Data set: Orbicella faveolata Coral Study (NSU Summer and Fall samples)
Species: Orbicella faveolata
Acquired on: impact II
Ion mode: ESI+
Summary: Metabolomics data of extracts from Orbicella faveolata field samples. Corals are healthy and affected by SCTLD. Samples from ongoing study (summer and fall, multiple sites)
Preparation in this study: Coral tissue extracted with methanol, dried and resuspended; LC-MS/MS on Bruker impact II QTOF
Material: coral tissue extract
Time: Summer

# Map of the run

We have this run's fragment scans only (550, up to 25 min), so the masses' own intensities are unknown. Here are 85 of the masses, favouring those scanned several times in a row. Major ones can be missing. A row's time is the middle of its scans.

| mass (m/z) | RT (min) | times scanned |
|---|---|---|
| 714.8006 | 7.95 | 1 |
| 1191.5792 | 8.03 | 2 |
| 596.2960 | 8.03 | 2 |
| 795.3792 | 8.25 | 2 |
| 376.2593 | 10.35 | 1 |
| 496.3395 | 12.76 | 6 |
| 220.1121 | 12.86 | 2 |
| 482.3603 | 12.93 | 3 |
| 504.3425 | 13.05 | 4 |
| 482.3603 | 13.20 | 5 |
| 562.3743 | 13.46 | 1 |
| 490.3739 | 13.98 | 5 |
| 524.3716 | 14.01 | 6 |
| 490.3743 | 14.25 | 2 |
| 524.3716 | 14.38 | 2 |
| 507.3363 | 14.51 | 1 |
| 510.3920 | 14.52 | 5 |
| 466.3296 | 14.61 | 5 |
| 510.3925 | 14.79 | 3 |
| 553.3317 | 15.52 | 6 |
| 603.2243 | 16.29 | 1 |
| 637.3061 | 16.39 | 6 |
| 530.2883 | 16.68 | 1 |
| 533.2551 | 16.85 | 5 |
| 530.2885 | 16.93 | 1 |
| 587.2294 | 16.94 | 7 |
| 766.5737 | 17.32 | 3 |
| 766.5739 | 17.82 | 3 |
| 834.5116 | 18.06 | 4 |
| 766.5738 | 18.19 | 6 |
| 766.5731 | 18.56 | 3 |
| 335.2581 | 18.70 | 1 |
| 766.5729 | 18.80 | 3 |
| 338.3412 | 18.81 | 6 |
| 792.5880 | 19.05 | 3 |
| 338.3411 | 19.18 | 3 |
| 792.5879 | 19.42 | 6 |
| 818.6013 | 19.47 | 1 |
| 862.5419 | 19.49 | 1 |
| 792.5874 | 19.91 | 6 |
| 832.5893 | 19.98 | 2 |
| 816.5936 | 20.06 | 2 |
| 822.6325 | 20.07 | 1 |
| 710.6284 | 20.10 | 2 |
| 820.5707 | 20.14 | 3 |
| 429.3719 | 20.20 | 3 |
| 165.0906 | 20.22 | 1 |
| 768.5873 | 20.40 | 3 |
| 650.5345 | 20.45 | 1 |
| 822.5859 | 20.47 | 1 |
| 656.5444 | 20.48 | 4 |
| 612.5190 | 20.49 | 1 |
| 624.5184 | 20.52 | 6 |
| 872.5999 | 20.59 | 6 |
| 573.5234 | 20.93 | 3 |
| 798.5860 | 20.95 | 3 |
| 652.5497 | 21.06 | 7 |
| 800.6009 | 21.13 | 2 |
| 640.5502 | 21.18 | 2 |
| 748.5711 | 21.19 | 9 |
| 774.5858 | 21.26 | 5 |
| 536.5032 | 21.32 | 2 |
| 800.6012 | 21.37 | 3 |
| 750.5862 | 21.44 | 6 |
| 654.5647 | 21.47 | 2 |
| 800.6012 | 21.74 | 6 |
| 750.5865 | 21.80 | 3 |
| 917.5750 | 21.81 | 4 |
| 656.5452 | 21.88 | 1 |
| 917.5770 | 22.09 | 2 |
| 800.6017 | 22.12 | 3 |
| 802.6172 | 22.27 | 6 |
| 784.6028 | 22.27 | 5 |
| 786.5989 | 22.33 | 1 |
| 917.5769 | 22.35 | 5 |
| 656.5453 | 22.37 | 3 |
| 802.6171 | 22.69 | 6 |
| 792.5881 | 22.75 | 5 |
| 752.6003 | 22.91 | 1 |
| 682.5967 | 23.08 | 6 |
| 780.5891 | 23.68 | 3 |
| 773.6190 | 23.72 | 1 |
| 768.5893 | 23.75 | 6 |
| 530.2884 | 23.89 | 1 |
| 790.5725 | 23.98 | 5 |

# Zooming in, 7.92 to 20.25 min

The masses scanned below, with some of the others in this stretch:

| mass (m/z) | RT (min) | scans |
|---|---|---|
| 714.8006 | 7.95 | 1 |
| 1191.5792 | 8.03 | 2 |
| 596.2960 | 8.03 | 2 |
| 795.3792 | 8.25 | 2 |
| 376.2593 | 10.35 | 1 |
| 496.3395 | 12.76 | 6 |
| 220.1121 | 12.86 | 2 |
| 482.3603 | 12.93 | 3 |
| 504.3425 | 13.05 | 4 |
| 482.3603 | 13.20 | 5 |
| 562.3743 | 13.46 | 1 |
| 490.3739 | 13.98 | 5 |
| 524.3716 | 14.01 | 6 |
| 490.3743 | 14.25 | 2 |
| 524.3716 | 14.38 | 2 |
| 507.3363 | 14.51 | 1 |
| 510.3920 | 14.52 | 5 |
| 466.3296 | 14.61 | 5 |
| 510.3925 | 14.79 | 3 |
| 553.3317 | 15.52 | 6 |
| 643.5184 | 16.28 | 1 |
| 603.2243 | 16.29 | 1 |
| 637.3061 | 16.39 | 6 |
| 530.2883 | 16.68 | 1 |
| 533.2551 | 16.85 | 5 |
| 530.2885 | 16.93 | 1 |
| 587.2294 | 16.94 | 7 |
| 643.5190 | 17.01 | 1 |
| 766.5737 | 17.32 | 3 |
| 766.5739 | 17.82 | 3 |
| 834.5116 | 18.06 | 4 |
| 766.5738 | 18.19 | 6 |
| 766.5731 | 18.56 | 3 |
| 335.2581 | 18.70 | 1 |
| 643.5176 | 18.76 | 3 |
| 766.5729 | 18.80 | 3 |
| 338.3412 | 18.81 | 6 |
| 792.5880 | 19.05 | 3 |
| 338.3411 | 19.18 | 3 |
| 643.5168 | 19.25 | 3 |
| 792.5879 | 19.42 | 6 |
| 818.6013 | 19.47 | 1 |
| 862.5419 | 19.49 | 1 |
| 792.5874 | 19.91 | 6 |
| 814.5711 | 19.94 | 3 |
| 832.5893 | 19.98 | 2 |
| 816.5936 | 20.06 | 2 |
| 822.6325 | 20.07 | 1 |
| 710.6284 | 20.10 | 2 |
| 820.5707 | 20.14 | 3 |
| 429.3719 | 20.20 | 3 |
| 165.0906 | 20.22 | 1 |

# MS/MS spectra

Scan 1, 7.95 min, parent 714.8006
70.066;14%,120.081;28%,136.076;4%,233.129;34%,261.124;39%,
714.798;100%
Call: Low-mass fragments fit 120.081 C8H10N+, 70.066 C4H8N+. Commonly read as 120.081 (phenylalanine immonium), 70.066 (proline immonium), though other structures fit. No formula scored well. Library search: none.

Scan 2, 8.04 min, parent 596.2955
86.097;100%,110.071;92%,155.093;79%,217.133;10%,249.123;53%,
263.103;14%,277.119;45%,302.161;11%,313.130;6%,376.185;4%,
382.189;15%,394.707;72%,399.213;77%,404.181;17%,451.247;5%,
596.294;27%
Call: Low-mass fragments fit 110.071 C5H8N3+, 86.097 C5H12N+. Commonly read as 110.071 (histidine immonium), 86.097 (leucine or isoleucine immonium), though other structures fit. No formula scored well. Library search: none.

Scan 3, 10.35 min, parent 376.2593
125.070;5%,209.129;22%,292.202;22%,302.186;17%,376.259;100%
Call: Likely CC(C)(C)C(=O)Nc1cc(NC(=O)C(C)(C)C)cc(NC(=O)C(C)(C)C)c1 (C21H33N3O3, [M+H]+). Likely class: Benzene and substituted derivatives.
Annotated peaks:
- 376.259 = C21H34N3O3+ (precursor)
- 302.186 = C17H24N3O2+
- 292.202 = C16H26N3O2+
- 209.129 = C11H17N2O2+
Possible structures for C21H33N3O3 [M+H]+ (probability):
- CC(C)(C)C(=O)Nc1cc(NC(=O)C(C)(C)C)cc(NC(=O)C(C)(C)C)c1 (0.72)
- not listed (0.28)

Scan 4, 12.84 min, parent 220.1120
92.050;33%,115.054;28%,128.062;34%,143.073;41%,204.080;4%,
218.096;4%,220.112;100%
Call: Likely N-phenyl-2H-naphthalen-1-imine, C1=Cc2ccccc2C(=Nc2ccccc2)C1 (C16H13N, [M+H]+). Likely class: Naphthalenes.
Annotated peaks:
- 220.112 = C16H14N+ (precursor)
- 204.080 = C15H10N+
- 143.073 = C10H9N+•
- 128.062 = C10H8+•
- 115.054 = C9H7+
- 92.050 = C6H6N+
Possible structures for C16H13N [M+H]+ (probability):
- N-phenyl-2H-naphthalen-1-imine, C1=Cc2ccccc2C(=Nc2ccccc2)C1 (0.72)
- N-phenyl-1H-naphthalen-2-imine, C1=Cc2ccccc2CC1=Nc1ccccc1 (0.06)
- not listed (0.22)

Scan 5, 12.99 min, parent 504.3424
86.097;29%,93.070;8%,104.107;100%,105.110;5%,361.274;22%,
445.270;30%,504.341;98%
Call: Tentatively the lipid LPC O-16:0 (C24H52NO6P, [M+Na]+).
Annotated peaks:
- 504.341 = C24H52NNaO6P+ (precursor)
- 445.270 = C21H43NaO6P+
- 104.107 = C5H14NO+
- 93.070 = C7H9+
- 86.097 = C5H12N+

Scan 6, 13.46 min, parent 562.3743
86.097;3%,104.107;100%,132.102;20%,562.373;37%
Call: Tentatively LDGCC 22:6, CCC=CCC=CCC=CCC=CCC=CCC=CCCC(=O)OCC(O)COC(OCC[N+](C)(C)C)C(=O)[O-] or a related isomer (C32H51NO7, [M+H]+).
Annotated peaks:
- 562.373 = C32H52NO7+ (precursor)
- 132.102 = C6H14NO2+
- 104.107 = C5H14NO+

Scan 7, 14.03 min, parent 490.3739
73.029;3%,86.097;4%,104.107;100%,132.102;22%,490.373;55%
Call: Likely LDGCC 16:0, CCCCCCCCCCCCCCCC(=O)OCC(O)COC(OCC[N+](C)(C)C)C(=O)[O-] or a close isomer (C26H51NO7, [M+H]+).
Annotated peaks:
- 490.373 = C26H52NO7+ (precursor)
- 132.102 = C6H14NO2+
- 104.107 = C5H14NO+
- 86.097 = C5H12N+

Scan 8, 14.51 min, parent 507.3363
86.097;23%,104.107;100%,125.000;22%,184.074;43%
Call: Low-mass fragments fit 104.107 C5H14NO+, 86.097 C5H12N+. Commonly read as 104.107 (choline), though other structures fit. No formula scored well. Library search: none.

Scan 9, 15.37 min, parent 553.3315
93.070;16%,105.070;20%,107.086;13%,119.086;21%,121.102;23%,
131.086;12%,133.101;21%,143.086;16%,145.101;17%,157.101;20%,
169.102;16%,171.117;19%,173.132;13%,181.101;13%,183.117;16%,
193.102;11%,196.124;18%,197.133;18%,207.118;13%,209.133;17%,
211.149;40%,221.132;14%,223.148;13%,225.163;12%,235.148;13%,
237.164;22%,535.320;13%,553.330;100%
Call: Neutral losses: H2O to 535.320. Formula candidates: C37H45O4+, score 0.53. The first would be C37H44O4 as [M+H]+. If C37H45O4+: fragments: 535.320 C37H43O3+, 237.164 C18H21+, 235.148 C18H19+, 225.163 C17H21+, 223.148 C17H19+, 221.132 C17H17+, 211.149 C16H19+, 209.133 C16H17+, 207.118 C16H15+, 197.133 C15H17+, 193.102 C15H13+, 183.117 C14H15+, 181.101 C14H13+, 173.132 C13H17+, 171.117 C13H15+, 169.102 C13H13+, 157.101 C12H13+, 145.101 C11H13+, 143.086 C11H11+, 133.101 C10H13+, 131.086 C10H11+, 121.102 C9H13+, 119.086 C9H11+, 107.086 C8H11+, 105.070 C8H9+, 93.070 C7H9+. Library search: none.

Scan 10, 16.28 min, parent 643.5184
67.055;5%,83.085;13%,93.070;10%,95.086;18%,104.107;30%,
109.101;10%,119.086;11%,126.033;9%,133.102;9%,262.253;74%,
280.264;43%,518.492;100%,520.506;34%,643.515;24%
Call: Tentative composition C36H72N2O5P+.
Annotated peaks:
- 643.515 = C36H72N2O5P+ (precursor)
- 520.506 = C34H66NO2+
- 518.492 = C34H64NO2+
- 280.264 = C18H34NO+
- 262.253 = C18H32N+
- 133.102 = C10H13+
- 119.086 = C9H11+
- 109.101 = C8H13+
- 104.107 = C5H14NO+
- 95.086 = C7H11+
- 93.070 = C7H9+
- 83.085 = C6H11+
- 67.055 = C5H7+
Possible structures for C36H71N2O5P [M+H]+ (probability):
- CCCCCCCCCC=CCCC=CC(O)C(COP(=O)(O)CCN)NC(=O)CCCCCCCCCCCCCCC (0.57)
- not listed (0.43)

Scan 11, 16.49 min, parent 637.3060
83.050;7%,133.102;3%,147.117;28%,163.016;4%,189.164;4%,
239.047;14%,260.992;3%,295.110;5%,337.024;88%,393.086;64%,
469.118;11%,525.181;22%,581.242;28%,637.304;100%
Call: Tentatively CC(C)(C)c1ccc(OP2(=O)OCC3(CO2)COP(=O)(Oc2ccc(C(C)(C)C)cc2C(C)(C)C)OC3)c(C(C)(C)C)c1 (C33H50O8P2, [M+H]+).
Annotated peaks:
- 637.304 = C33H51O8P2+ (precursor)
- 581.242 = C29H43O8P2+
- 525.181 = C25H35O8P2+
- 469.118 = C21H27O8P2+
- 393.086 = C15H23O8P2+
- 337.024 = C11H15O8P2+
- 239.047 = C11H12O4P+
- 189.164 = C14H21+
- 163.016 = C5H8O4P+
- 147.117 = C11H15+
- 83.050 = C5H7O+
Possible structures for C33H50O8P2 [M+H]+ (probability):
- CC(C)(C)c1ccc(OP2(=O)OCC3(CO2)COP(=O)(Oc2ccc(C(C)(C)C)cc2C(C)(C)C)OC3)c(C(C)(C)C)c1 (0.63)
- not listed (0.37)

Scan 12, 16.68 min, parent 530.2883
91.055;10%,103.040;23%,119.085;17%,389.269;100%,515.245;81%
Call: Tentative composition C26H45NO8P+.
Annotated peaks:
- 389.269 = C24H37O4+
- 119.085 = C9H11+
- 103.040 = C4H7O3+
- 91.055 = C7H7+

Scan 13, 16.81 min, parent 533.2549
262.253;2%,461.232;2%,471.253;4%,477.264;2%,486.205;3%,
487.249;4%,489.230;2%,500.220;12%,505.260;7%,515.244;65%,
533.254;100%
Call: Likely formula C33H32N4O3 ([M+H]+, ion C33H33N4O3+). Likely class: Tetrapyrroles and derivatives.
Annotated peaks:
- 533.254 = C33H33N4O3+ (precursor)
- 515.244 = C33H31N4O2+
- 505.260 = C32H33N4O2+
- 500.220 = C32H28N4O2+•
- 487.249 = C32H31N4O+
- 471.253 = C32H31N4+

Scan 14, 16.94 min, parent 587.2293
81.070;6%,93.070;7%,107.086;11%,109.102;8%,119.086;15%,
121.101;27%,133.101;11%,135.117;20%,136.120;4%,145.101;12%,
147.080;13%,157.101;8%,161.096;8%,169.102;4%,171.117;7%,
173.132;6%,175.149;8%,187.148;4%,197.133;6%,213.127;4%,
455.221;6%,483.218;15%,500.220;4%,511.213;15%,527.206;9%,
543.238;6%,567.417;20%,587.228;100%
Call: Low-mass fragments fit 173.132 C13H17+, 171.117 C13H15+, 169.102 C13H13+, 157.101 C12H13+, 145.101 C11H13+, 135.117 C10H15+, 133.101 C10H13+, 121.101 C9H13+, 119.086 C9H11+, 109.102 C8H13+, 107.086 C8H11+, 93.070 C7H9+, 81.070 C6H9+. No formula scored well. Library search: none.

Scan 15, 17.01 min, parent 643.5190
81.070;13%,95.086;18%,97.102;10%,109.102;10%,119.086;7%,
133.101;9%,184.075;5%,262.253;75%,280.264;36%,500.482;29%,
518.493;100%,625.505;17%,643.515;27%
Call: Likely formula C36H71N2O5P ([M+H]+, ion C36H72N2O5P+).
Annotated peaks:
- 643.515 = C36H72N2O5P+ (precursor)
- 625.505 = C36H70N2O4P+
- 518.493 = C34H64NO2+
- 500.482 = C34H62NO+
- 280.264 = C18H34NO+
- 262.253 = C18H32N+
- 133.101 = C10H13+
- 119.086 = C9H11+
- 109.102 = C8H13+
- 97.102 = C7H13+
- 95.086 = C7H11+
- 81.070 = C6H9+
Possible structures for C36H71N2O5P [M+H]+ (probability):
- CCCCCCCCCC=CCCC=CC(O)C(COP(=O)(O)CCN)NC(=O)CCCCCCCCCCCCCCC (0.57)
- not listed (0.43)

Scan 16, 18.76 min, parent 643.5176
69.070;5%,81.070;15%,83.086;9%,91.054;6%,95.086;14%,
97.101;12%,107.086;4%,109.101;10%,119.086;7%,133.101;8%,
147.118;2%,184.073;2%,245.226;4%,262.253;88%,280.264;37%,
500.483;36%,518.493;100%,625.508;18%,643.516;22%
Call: Likely formula C36H71N2O5P ([M+H]+, ion C36H72N2O5P+).
Annotated peaks:
- 643.516 = C36H72N2O5P+ (precursor)
- 625.508 = C36H70N2O4P+
- 518.493 = C34H64NO2+
- 500.483 = C34H62NO+
- 280.264 = C18H34NO+
- 262.253 = C18H32N+
- 133.101 = C10H13+
- 119.086 = C9H11+
- 109.101 = C8H13+
- 107.086 = C8H11+
- 97.101 = C7H13+
- 95.086 = C7H11+
- 91.054 = C7H7+
- 83.086 = C6H11+
- 81.070 = C6H9+
- 69.070 = C5H9+
Possible structures for C36H71N2O5P [M+H]+ (probability):
- CCCCCCCCCC=CCCC=CC(O)C(COP(=O)(O)CCN)NC(=O)CCCCCCCCCCCCCCC (0.57)
- not listed (0.43)

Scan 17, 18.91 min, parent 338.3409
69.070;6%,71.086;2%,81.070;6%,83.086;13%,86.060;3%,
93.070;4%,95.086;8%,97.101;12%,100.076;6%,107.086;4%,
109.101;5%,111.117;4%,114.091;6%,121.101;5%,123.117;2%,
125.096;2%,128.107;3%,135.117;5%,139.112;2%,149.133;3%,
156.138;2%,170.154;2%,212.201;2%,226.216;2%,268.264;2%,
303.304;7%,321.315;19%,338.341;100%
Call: Likely formula C22H43NO ([M+H]+, ion C22H44NO+). Likely class: Fatty Acyls.
Annotated peaks:
- 338.341 = C22H44NO+ (precursor)
- 321.315 = C22H41O+
- 303.304 = C22H39+
- 268.264 = C17H34NO+
- 226.216 = C14H28NO+
- 212.201 = C13H26NO+
- 170.154 = C10H20NO+
- 156.138 = C9H18NO+
- 149.133 = C11H17+
- 139.112 = C9H15O+
- 135.117 = C10H15+
- 128.107 = C7H14NO+
- 125.096 = C8H13O+
- 123.117 = C9H15+
- 121.101 = C9H13+
- 114.091 = C6H12NO+
- 111.117 = C8H15+
- 109.101 = C8H13+
- 107.086 = C8H11+
- 100.076 = C5H10NO+
- 97.101 = C7H13+
- 95.086 = C7H11+
- 93.070 = C7H9+
- 86.060 = C4H8NO+
- 83.086 = C6H11+
- 81.070 = C6H9+
- 71.086 = C5H11+
- 69.070 = C5H9+

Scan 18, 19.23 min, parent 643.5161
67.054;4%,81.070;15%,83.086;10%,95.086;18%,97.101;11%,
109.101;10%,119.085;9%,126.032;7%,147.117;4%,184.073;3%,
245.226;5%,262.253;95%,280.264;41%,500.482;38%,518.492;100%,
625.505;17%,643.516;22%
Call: Likely formula C36H71N2O5P ([M+H]+, ion C36H72N2O5P+).
Annotated peaks:
- 643.516 = C36H72N2O5P+ (precursor)
- 625.505 = C36H70N2O4P+
- 518.492 = C34H64NO2+
- 500.482 = C34H62NO+
- 280.264 = C18H34NO+
- 262.253 = C18H32N+
- 245.226 = C18H29+
- 126.032 = C2H9NO3P+
- 119.085 = C9H11+
- 109.101 = C8H13+
- 97.101 = C7H13+
- 95.086 = C7H11+
- 83.086 = C6H11+
- 81.070 = C6H9+
Possible structures for C36H71N2O5P [M+H]+ (probability):
- CCCCCCCCCC=CCCC=CC(O)C(COP(=O)(O)CCN)NC(=O)CCCCCCCCCCCCCCC (0.57)
- not listed (0.43)

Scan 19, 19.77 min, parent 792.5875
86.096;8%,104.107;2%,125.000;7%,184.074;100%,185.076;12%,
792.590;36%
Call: [M+H]+ of PC O-38:6, C46H82NO7P (rule-based lipid annotation).
Annotated peaks:
- 792.590 = C46H83NO7P+ (precursor)
- 125.000 = C2H6O4P+
- 86.096 = C5H12N+

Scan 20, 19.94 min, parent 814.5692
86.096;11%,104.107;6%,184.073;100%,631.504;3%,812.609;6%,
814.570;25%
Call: Elutes with scan 19, and together they fit one molecule, C46H82NO7P, as [M+H]+ there and [M+Na]+ here. Without that clue: Tentatively the lipid LPC 40:9 (C48H80NO7P, [M+H]+). This scan alone may not settle the call.
Annotated peaks:
- 814.570 = C48H81NO7P+ (precursor)
- 104.107 = C5H14NO+
- 86.096 = C5H12N+

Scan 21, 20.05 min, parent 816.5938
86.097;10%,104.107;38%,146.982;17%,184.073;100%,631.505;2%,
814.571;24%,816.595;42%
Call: Tentative composition C46H84NNaO7P+.
Annotated peaks:
- 816.595 = C46H84NNaO7P+ (precursor)
- 146.982 = C2H5NaO4P+
- 104.107 = C5H14NO+
- 86.097 = C5H12N+

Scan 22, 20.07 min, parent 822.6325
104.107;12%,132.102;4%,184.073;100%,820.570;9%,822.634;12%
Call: Likely formula C48H88NO7P ([M+H]+, ion C48H89NO7P+).
Annotated peaks:
- 822.634 = C48H89NO7P+ (precursor)
- 104.107 = C5H14NO+

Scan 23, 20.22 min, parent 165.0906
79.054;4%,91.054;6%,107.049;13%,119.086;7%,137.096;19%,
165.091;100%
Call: Likely formula C10H12O2 ([M+H]+, ion C10H13O2+).
Annotated peaks:
- 165.091 = C10H13O2+ (precursor)
- 137.096 = C9H13O+
- 119.086 = C9H11+
- 107.049 = C7H7O+
- 91.054 = C7H7+
- 79.054 = C6H7+

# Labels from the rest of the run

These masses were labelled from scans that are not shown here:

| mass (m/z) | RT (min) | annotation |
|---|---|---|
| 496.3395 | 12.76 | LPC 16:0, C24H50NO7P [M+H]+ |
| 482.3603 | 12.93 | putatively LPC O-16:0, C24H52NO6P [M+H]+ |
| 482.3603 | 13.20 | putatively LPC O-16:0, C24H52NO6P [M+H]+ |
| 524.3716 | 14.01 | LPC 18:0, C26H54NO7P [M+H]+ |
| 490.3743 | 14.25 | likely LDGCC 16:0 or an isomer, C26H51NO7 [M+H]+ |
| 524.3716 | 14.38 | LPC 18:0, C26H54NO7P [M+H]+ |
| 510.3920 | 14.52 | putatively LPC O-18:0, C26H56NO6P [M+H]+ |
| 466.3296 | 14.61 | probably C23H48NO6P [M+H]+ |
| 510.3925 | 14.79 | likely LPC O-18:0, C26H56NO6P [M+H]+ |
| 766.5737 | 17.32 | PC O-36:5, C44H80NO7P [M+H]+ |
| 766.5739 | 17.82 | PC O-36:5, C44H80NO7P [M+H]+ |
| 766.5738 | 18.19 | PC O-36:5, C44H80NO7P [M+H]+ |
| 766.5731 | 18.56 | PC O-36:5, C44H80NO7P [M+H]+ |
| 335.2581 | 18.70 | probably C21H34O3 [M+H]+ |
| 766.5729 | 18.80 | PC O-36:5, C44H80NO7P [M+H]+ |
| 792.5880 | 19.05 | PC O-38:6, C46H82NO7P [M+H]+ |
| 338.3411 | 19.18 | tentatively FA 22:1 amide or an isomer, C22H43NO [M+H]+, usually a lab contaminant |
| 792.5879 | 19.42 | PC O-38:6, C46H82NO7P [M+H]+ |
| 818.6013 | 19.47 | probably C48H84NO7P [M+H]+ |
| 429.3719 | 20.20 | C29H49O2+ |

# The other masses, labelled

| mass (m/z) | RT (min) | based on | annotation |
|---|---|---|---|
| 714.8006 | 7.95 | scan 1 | unlabelled |
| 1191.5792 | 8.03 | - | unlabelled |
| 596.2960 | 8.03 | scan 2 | unlabelled |
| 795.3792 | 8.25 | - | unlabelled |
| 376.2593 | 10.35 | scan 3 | likely CC(C)(C)C(=O)Nc1cc(NC(=O)C(C)(C)C)cc(NC(=O)C(C)(C)C)c1, C21H33N3O3 [M+H]+, usually a lab contaminant |
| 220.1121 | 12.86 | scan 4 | likely N-phenyl-2H-naphthalen-1-imine, C16H13N [M+H]+ |
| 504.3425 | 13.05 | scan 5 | tentatively LPC O-16:0, C24H52NO6P [M+Na]+ |
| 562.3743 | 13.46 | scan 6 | tentatively LDGCC 22:6 or an isomer, C32H51NO7 [M+H]+ |
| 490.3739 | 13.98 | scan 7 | likely LDGCC 16:0 or an isomer, C26H51NO7 [M+H]+ |
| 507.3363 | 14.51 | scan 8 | unlabelled |
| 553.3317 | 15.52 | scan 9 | unlabelled |
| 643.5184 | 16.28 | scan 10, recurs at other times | tentatively C36H72N2O5P+ (perhaps background, or a peak's tail) |
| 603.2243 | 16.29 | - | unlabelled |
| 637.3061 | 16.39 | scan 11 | tentatively CC(C)(C)c1ccc(OP2(=O)OCC3(CO2)COP(=O)(Oc2ccc(C(C)(C)C)cc2C(C)(C)C)OC3)c(C(C)(C)C)c1, C33H50O8P2 [M+H]+, usually a lab contaminant |
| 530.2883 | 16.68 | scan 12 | tentatively C26H45NO8P+ |
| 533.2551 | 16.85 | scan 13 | probably C33H32N4O3 [M+H]+ |
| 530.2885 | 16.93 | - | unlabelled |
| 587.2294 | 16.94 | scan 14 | unlabelled |
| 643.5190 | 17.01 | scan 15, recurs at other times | probably C36H71N2O5P [M+H]+ (perhaps background, or a peak's tail) |
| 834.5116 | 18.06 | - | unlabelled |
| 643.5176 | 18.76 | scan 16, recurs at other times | probably C36H71N2O5P [M+H]+ (perhaps background, or a peak's tail) |
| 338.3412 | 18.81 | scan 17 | probably C22H43NO [M+H]+ |
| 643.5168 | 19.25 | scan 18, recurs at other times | probably C36H71N2O5P [M+H]+ (perhaps background, or a peak's tail) |
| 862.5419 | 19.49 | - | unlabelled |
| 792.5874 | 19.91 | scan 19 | PC O-38:6, C46H82NO7P [M+H]+ |
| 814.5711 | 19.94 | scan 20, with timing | tentatively LPC 40:9, C48H80NO7P [M+H]+, though it may just be [M+Na]+ of the molecule that gives 792.5874 (PC O-38:6) |
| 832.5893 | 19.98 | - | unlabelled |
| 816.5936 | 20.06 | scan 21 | tentatively C46H84NNaO7P+ |
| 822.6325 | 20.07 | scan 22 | probably C48H88NO7P [M+H]+ |
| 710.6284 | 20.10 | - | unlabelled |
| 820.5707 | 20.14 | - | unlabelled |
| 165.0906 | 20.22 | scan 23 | probably C10H12O2 [M+H]+ |